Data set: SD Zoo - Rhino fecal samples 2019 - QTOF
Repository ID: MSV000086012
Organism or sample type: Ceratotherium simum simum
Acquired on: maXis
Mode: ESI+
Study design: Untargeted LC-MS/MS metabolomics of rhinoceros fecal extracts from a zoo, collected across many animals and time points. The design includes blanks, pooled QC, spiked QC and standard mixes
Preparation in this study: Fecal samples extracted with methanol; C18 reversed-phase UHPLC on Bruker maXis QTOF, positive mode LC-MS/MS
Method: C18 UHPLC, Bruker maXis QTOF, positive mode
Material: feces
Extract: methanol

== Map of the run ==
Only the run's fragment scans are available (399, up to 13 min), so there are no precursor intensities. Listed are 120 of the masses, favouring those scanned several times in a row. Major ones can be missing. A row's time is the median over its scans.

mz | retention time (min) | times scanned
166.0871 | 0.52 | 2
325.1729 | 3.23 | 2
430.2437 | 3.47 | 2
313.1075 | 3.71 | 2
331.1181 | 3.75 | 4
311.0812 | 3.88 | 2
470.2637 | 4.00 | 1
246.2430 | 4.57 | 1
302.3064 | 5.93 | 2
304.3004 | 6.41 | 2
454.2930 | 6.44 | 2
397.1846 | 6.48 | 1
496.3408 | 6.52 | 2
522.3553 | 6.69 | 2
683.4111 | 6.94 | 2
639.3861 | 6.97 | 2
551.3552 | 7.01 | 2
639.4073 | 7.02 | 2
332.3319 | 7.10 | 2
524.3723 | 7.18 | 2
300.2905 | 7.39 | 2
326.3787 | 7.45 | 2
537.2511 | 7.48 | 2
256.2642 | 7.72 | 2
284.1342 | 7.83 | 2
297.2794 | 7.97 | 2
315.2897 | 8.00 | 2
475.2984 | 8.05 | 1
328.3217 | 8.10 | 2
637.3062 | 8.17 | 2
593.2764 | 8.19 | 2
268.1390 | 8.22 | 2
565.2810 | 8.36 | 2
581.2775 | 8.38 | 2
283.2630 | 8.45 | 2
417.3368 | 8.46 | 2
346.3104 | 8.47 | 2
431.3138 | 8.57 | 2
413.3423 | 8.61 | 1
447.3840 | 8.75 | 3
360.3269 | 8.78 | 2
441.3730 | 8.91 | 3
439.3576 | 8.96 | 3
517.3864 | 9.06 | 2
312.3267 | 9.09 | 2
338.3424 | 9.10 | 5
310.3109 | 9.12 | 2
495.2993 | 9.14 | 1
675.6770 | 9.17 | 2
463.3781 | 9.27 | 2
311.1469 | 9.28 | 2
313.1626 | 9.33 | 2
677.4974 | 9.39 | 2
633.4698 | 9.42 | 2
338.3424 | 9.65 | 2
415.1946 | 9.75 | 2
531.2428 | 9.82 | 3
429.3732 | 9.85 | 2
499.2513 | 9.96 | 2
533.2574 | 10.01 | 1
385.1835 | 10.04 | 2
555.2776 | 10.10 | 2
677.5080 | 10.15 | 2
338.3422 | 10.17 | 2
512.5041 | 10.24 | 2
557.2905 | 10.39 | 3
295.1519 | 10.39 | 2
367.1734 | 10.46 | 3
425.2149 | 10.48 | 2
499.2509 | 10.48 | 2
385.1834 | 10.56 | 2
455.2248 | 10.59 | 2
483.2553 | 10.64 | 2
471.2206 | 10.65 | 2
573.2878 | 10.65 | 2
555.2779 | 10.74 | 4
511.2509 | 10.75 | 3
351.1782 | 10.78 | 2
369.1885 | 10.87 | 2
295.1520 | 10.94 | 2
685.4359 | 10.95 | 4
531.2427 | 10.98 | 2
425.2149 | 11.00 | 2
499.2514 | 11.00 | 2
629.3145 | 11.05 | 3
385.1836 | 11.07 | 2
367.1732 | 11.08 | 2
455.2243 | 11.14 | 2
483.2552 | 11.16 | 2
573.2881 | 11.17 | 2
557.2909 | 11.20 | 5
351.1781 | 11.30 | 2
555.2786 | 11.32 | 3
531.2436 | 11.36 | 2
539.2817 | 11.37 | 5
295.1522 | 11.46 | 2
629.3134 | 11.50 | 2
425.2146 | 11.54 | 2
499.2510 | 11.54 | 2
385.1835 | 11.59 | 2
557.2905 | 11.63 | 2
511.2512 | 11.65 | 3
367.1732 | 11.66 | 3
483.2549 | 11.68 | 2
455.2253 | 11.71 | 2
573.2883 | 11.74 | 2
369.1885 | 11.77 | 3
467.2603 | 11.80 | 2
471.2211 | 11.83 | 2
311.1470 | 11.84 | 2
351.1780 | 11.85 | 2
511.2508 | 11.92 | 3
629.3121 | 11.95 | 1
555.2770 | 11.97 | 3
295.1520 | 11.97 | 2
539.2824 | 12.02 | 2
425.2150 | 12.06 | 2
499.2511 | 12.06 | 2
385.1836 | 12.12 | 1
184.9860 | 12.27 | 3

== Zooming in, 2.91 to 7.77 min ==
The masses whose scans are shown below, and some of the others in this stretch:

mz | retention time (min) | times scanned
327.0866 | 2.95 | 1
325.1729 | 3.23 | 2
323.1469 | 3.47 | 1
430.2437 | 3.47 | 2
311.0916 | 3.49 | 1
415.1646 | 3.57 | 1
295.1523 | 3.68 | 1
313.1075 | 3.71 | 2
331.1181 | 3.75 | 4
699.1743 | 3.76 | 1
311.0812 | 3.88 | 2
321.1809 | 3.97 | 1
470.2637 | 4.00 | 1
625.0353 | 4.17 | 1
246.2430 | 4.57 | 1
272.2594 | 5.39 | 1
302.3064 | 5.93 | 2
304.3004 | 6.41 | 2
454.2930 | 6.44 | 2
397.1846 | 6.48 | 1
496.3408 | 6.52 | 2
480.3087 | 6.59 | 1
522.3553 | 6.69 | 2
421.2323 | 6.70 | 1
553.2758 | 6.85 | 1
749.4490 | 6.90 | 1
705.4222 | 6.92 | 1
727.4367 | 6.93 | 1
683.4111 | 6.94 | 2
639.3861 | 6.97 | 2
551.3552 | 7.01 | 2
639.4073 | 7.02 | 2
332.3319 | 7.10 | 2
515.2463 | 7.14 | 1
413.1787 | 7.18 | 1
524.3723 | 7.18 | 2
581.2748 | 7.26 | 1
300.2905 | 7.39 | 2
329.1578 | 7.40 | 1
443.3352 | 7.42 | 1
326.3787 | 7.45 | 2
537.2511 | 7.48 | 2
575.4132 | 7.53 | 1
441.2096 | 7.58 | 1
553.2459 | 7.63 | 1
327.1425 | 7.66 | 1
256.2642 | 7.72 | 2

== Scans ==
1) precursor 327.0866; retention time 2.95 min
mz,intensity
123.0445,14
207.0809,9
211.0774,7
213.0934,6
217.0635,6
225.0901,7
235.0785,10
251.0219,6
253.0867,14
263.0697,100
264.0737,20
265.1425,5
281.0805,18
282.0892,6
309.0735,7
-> C18H15O6+; most likely C18H14O6 as [M+H]+. No structure assigned. Estimated probability 0.83.
Fragment ions: 281.0805 C17H13O4+ loss of CH2O2; 263.0697 C17H11O3+ loss of CH2O2 + H2O; 253.0867 C16H13O3+ loss of C2H2O3; 213.0934 C14H13O2+; 211.0774 C14H11O2+; 207.0809 C15H11O+

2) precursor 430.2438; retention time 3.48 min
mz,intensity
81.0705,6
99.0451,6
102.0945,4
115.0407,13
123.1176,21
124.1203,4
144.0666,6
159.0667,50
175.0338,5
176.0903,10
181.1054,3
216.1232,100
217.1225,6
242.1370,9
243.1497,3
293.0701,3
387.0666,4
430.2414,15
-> [M+H]+ of C21H35NO8, probably COC(=O)CCC(=O)OCCN1C(C)(C)CC(OC(=O)CCC(=O)OC)CC1(C)C. Estimated probability 0.78. Likely class: Carboxylic acids and derivatives.
Fragment ions: 430.2414 precursor; 217.1225 C14H17O2+; 216.1232 C10H18NO4+; 159.0667 C7H11O4+ (piece *CCOC(=O)CCC(=O)OC); 144.0666 C6H10NO3+; 123.1176 C9H15+; 115.0407 C5H7O3+ (piece *C(=O)CCC(=O)OC); 99.0451 C5H7O2+; 81.0705 C6H9+
Chance of each structure for C21H35NO8 [M+H]+: COC(=O)CCC(=O)OCCN1C(C)(C)CC(OC(=O)CCC(=O)OC)CC1(C)C (0.78); none of these (0.22)

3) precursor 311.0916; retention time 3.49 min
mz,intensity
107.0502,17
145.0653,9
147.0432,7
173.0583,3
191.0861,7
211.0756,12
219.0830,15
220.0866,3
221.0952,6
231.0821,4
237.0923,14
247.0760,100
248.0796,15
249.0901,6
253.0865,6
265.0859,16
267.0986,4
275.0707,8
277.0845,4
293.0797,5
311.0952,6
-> C18H15O5+; most likely C18H14O5 as [M+H]+. No structure assigned. Estimated probability 0.88.
Fragment ions: 311.0952 precursor; 275.0707 C18H11O3+ loss of 2 H2O; 265.0859 C17H13O3+ loss of CH2O2; 253.0865 C16H13O3+ loss of C2H2O2; 247.0760 C17H11O2+ loss of CH2O2 + H2O; 237.0923 C16H13O2+ loss of C2H2O3; 231.0821 C17H11O+ loss of CH4O4; 219.0830 C16H11O+ loss of C2H4O4; 211.0756 C14H11O2+; 191.0861 C15H11+; 145.0653 C10H9O+; 107.0502 C7H7O+

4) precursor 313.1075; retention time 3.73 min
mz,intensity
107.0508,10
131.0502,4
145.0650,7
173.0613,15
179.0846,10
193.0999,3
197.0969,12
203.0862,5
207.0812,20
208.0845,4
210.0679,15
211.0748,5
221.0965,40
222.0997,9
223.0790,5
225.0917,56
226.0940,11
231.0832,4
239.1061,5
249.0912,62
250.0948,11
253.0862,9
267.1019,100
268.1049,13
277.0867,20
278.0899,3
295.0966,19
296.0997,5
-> C18H17O5+; most likely C18H16O5 as [M+H]+. No structure assigned. Estimated probability 0.90.
Fragment ions: 295.0966 C18H15O4+ loss of H2O; 277.0867 C18H13O3+ loss of 2 H2O; 267.1019 C17H15O3+ loss of CH2O2; 253.0862 C16H13O3+ loss of C2H4O2; 249.0912 C17H13O2+ loss of CH2O2 + H2O; 239.1061 C16H15O2+ loss of C2H2O3; 231.0832 C17H11O+; 225.0917 C15H13O2+ loss of C3H4O3; 221.0965 C16H13O+ loss of C2H4O4; 211.0748 C14H11O2+; 207.0812 C15H11O+; 203.0862 C16H11+; 197.0969 C14H13O+; 173.0613 C11H9O2+; 145.0650 C10H9O+; 107.0508 C7H7O+

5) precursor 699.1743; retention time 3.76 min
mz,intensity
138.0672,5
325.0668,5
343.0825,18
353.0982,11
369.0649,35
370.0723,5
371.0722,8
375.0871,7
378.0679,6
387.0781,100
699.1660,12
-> Candidate ion formulas, none certain: C30H35O19+ 0.53. If right, neutral C30H34O19, [M+H]+. If C30H35O19+: peaks explained: 387.0781 C12H19O14+, 375.0871 C22H15O6+, 369.0649 C19H13O8+, 343.0825 C18H15O7+.

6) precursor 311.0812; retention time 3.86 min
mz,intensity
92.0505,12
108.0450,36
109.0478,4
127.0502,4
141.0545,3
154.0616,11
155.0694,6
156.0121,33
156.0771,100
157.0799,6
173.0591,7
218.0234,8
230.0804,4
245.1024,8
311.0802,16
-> [M+H]+ of C12H14N4O4S, probably Sulfadimethoxine, COc1cc(NS(=O)(=O)c2ccc(N)cc2)nc(OC)n1. Estimated probability 0.79. Likely class: Benzene and substituted derivatives.
Fragment ions: 311.0802 precursor; 218.0234 C6H8N3O4S+ (piece *S(=O)(=O)Nc1cc(OC)nc(OC)n1); 156.0771 C6H10N3O2+ (piece *Nc1cc(OC)nc(OC)n1); 156.0121 C6H6NO2S+ (piece *S(=O)(=O)c1ccc(N)cc1); 154.0616 C6H8N3O2+ (piece *Nc1cc(OC)nc(OC)n1); 108.0450 C6H6NO+; 92.0505 C6H6N+ (piece *c1ccc(N)cc1)
Chance of each structure for C12H14N4O4S [M+H]+: Sulfadimethoxine, COc1cc(NS(=O)(=O)c2ccc(N)cc2)nc(OC)n1 (0.79); sulphamoprine, COc1cc(OC)nc(NS(=O)(=O)c2ccc(N)cc2)n1 (0.09); Sulfadoxine, COc1ncnc(NS(=O)(=O)c2ccc(N)cc2)c1OC (0.05); none of these (0.07)

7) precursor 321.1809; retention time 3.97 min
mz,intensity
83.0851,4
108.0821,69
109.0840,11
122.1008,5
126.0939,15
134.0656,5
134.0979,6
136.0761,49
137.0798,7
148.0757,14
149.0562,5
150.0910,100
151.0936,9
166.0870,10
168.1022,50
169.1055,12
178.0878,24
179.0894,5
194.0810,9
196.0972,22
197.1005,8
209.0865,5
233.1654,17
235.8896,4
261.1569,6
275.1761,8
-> C17H25N2O4+; most likely C17H24N2O4 as [M+H]+. No structure assigned. This scan alone may not settle the call. Estimated probability 0.86.
Fragment ions: 275.1761 C16H23N2O2+ loss of CH2O2; 233.1654 C14H21N2O+ loss of C3H4O3; 196.0972 C10H14NO3+; 194.0810 C10H12NO3+; 178.0878 C10H12NO2+; 168.1022 C9H14NO2+; 166.0870 C9H12NO2+; 150.0910 C9H12NO+; 149.0562 C4H9N2O4+; 148.0757 C9H10NO+; 136.0761 C8H10NO+; 134.0979 C9H12N+; 108.0821 C7H10N+; 83.0851 C6H11+

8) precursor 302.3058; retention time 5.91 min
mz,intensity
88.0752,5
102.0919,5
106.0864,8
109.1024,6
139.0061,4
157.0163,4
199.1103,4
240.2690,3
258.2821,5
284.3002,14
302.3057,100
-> Composition C18H40NO2+; not identified further. Estimated probability 1.00.
Fragment ions: 302.3057 precursor; 258.2821 C16H36NO+ loss of C2H4O; 240.2690 C16H34N+ loss of C2H6O2; 109.1024 C8H13+

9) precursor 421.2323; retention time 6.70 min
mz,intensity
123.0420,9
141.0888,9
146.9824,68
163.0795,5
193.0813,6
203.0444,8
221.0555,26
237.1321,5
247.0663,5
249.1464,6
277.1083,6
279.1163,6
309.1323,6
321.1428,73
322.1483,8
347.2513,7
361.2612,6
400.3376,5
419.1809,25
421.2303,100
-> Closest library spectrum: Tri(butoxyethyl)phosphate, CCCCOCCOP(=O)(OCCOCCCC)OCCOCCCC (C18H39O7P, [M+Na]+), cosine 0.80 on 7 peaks; too weak to name it.

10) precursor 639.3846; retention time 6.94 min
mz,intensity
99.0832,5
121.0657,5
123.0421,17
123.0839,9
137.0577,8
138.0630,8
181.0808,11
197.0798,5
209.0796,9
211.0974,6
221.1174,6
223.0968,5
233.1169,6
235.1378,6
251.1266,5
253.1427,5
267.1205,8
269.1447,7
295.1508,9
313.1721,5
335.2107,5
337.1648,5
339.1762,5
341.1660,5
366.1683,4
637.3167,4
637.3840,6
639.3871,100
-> Best ion formula, uncertain: C36H56NaO8+. This scan alone may not settle the call. Estimated probability 0.81.
Fragment ions: 335.2107 C16H31O7+; 251.1266 C12H20NaO4+; 211.0974 C11H15O4+

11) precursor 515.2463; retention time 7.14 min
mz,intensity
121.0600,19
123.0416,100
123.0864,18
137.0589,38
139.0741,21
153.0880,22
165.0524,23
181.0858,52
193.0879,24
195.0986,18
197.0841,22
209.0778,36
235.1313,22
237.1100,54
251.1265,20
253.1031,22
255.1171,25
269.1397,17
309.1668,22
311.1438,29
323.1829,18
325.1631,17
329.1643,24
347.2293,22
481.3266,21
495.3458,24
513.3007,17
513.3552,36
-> Best ion formula, uncertain: C21H35N6O9+. The call may need more than this one scan. Estimated probability 0.68.
Fragment ions: 347.2293 C15H31N4O5+

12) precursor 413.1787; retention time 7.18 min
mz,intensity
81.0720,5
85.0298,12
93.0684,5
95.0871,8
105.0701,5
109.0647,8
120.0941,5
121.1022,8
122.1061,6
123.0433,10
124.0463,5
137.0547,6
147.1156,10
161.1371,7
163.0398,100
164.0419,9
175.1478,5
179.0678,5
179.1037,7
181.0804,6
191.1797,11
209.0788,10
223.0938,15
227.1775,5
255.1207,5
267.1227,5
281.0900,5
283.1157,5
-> Small ions: 121.1022 C9H13+, 105.0701 C8H9+, 95.0871 C7H11+, 85.0298 C4H5O2+.

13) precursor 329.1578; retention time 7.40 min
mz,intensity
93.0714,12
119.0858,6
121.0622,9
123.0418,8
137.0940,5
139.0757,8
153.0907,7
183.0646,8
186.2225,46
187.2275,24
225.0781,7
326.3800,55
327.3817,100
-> Small ions: 119.0858 C9H11+, 93.0714 C7H9+.

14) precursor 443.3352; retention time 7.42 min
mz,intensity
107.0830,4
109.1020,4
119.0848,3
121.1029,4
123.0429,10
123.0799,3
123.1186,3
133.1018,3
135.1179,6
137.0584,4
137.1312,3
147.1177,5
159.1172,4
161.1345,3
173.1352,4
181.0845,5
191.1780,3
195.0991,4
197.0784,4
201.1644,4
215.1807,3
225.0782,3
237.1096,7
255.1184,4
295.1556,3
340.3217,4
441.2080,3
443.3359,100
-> Small ions: 161.1345 C12H17+, 159.1172 C12H15+, 147.1177 C11H15+, 135.1179 C10H15+, 133.1018 C10H13+, 123.1186 C9H15+, 121.1029 C9H13+, 109.1020 C8H13+.

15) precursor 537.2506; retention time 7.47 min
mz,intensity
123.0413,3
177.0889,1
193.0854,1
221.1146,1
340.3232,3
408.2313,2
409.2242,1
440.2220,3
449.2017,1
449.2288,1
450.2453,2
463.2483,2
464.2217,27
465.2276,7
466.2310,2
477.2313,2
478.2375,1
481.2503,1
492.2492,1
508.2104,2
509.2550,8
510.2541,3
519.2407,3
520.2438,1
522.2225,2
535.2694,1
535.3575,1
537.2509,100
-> C32H33N4O4+; most likely C32H32N4O4 as [M+H]+. No structure assigned. Estimated probability 0.78.
Fragment ions: 537.2509 precursor; 519.2407 C32H31N4O3+ loss of H2O; 509.2550 C31H33N4O3+ loss of CO; 481.2503 C31H33N2O3+ loss of CN2O; 477.2313 C30H29N4O2+ loss of C2H4O2; 464.2217 C31H30NO3+ loss of CH3N3O; 450.2453 C31H32NO2+ loss of CHN3O2; 449.2017 C28H25N4O2+ loss of C4H8O2; 440.2220 C29H30NO3+ loss of C3H3N3O
Chance of each structure for C32H32N4O4 [M+H]+: C=Cc1c(C)c2cc3nc(cc4[nH]c(cc5nc(cc1[nH]2)C(C)=C5CC)c(C)c4C(=O)O)C(CCC(=O)O)=C3C (0.10); CCC1=C(C)C2=CC3=NC(=CC4=NC(=CC5=NC(=CC1=N2)C(C)=C5)C(C)=C4CCC(=O)O)C(CCC(=O)O)=C3C (0.06); none of these (0.84)

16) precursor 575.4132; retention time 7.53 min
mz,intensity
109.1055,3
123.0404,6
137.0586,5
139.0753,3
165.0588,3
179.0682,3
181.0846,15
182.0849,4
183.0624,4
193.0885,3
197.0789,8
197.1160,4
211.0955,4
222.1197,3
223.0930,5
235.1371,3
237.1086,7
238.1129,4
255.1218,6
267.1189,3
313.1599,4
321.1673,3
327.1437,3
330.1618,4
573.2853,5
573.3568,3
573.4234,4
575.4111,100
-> No confident match or formula.

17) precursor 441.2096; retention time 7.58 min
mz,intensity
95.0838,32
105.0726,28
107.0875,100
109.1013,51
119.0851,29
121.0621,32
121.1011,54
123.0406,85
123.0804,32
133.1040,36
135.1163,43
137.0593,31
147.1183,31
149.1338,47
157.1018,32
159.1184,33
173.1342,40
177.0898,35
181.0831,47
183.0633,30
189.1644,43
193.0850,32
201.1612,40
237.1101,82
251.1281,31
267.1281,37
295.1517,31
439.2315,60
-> Small ions: 173.1342 C13H17+, 159.1184 C12H15+, 157.1018 C12H13+, 149.1338 C11H17+, 147.1183 C11H15+, 109.1013 C8H13+.

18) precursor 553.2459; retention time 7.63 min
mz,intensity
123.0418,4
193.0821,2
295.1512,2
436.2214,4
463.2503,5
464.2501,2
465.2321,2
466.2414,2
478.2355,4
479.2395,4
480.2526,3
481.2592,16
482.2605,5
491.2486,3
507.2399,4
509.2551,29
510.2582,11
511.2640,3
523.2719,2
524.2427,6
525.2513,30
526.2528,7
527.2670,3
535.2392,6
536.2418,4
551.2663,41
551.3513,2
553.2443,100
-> Precursor loses H2O to 535.2392, CO to 525.2513.

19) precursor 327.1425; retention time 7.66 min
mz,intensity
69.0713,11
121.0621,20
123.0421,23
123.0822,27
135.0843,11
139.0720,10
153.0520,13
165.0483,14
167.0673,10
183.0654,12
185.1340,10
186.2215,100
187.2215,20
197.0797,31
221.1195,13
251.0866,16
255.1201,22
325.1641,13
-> Small ions: 123.0822 C8H11O+, 69.0713 C5H9+.

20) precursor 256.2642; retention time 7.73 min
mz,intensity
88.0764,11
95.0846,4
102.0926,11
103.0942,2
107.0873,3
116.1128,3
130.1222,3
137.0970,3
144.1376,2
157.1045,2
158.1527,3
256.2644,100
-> [M+H]+ of C16H33NO; a weak lead is Palmitamide, CCCCCCCCCCCCCCCC(N)=O or something close to it. This scan alone may not settle the call. Estimated probability 0.59.
Fragment ions: 256.2644 precursor; 130.1222 C7H16NO+; 107.0873 C8H11+; 102.0926 C5H12NO+; 88.0764 C4H10NO+

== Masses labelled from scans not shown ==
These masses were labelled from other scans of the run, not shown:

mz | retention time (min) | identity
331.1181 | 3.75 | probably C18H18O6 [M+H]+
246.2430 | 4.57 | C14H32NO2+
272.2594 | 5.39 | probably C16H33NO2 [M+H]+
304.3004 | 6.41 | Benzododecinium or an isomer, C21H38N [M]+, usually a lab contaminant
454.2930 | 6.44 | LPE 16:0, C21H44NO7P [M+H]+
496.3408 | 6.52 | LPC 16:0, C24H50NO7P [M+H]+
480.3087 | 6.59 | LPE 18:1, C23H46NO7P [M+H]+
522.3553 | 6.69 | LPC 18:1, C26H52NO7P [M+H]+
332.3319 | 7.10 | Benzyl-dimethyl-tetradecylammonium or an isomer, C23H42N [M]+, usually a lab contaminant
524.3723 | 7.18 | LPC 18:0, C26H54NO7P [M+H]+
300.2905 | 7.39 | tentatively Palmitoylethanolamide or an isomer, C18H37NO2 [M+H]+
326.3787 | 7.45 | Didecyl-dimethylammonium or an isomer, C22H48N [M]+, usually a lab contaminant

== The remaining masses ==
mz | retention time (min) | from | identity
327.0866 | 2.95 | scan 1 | probably C18H14O6 [M+H]+
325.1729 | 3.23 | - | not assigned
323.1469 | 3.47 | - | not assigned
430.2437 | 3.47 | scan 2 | likely COC(=O)CCC(=O)OCCN1C(C)(C)CC(OC(=O)CCC(=O)OC)CC1(C)C, C21H35NO8 [M+H]+, usually a lab contaminant
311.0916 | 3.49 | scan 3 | probably C18H14O5 [M+H]+
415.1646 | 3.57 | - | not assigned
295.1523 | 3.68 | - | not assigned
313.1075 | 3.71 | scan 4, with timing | probably [M+H-H2O]+ of the molecule that gives 331.1181 (C18H18O6)
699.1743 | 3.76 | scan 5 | not assigned
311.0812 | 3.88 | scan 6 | likely Sulfadimethoxine, C12H14N4O4S [M+H]+, often an added standard
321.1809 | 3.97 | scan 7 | probably C17H24N2O4 [M+H]+
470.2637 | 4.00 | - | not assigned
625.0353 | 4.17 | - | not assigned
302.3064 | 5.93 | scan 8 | C18H40NO2+
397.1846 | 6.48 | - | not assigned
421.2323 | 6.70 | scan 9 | not assigned
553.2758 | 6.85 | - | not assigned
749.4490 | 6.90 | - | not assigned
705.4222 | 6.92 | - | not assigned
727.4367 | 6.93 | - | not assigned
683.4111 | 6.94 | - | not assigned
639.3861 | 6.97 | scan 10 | tentatively C36H56NaO8+
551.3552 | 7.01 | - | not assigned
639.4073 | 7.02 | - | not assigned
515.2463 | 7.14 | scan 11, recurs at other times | tentatively C21H35N6O9+ (perhaps background, or a peak's tail)
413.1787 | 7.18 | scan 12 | not assigned
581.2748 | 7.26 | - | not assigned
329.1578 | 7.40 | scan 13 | not assigned
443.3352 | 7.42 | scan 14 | not assigned
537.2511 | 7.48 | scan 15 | probably C32H32N4O4 [M+H]+
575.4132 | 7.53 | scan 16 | not assigned
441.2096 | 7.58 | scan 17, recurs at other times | not assigned (perhaps background, or a peak's tail)
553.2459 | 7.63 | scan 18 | not assigned
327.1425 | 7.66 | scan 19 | not assigned
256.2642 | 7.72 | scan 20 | tentatively Palmitamide or an isomer, C16H33NO [M+H]+, usually a lab contaminant

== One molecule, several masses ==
- At 3.75 min, 2 masses probably come from one molecule, C18H18O6: 331.1181 [M+H]+ and 313.1075 [M+H-H2O]+.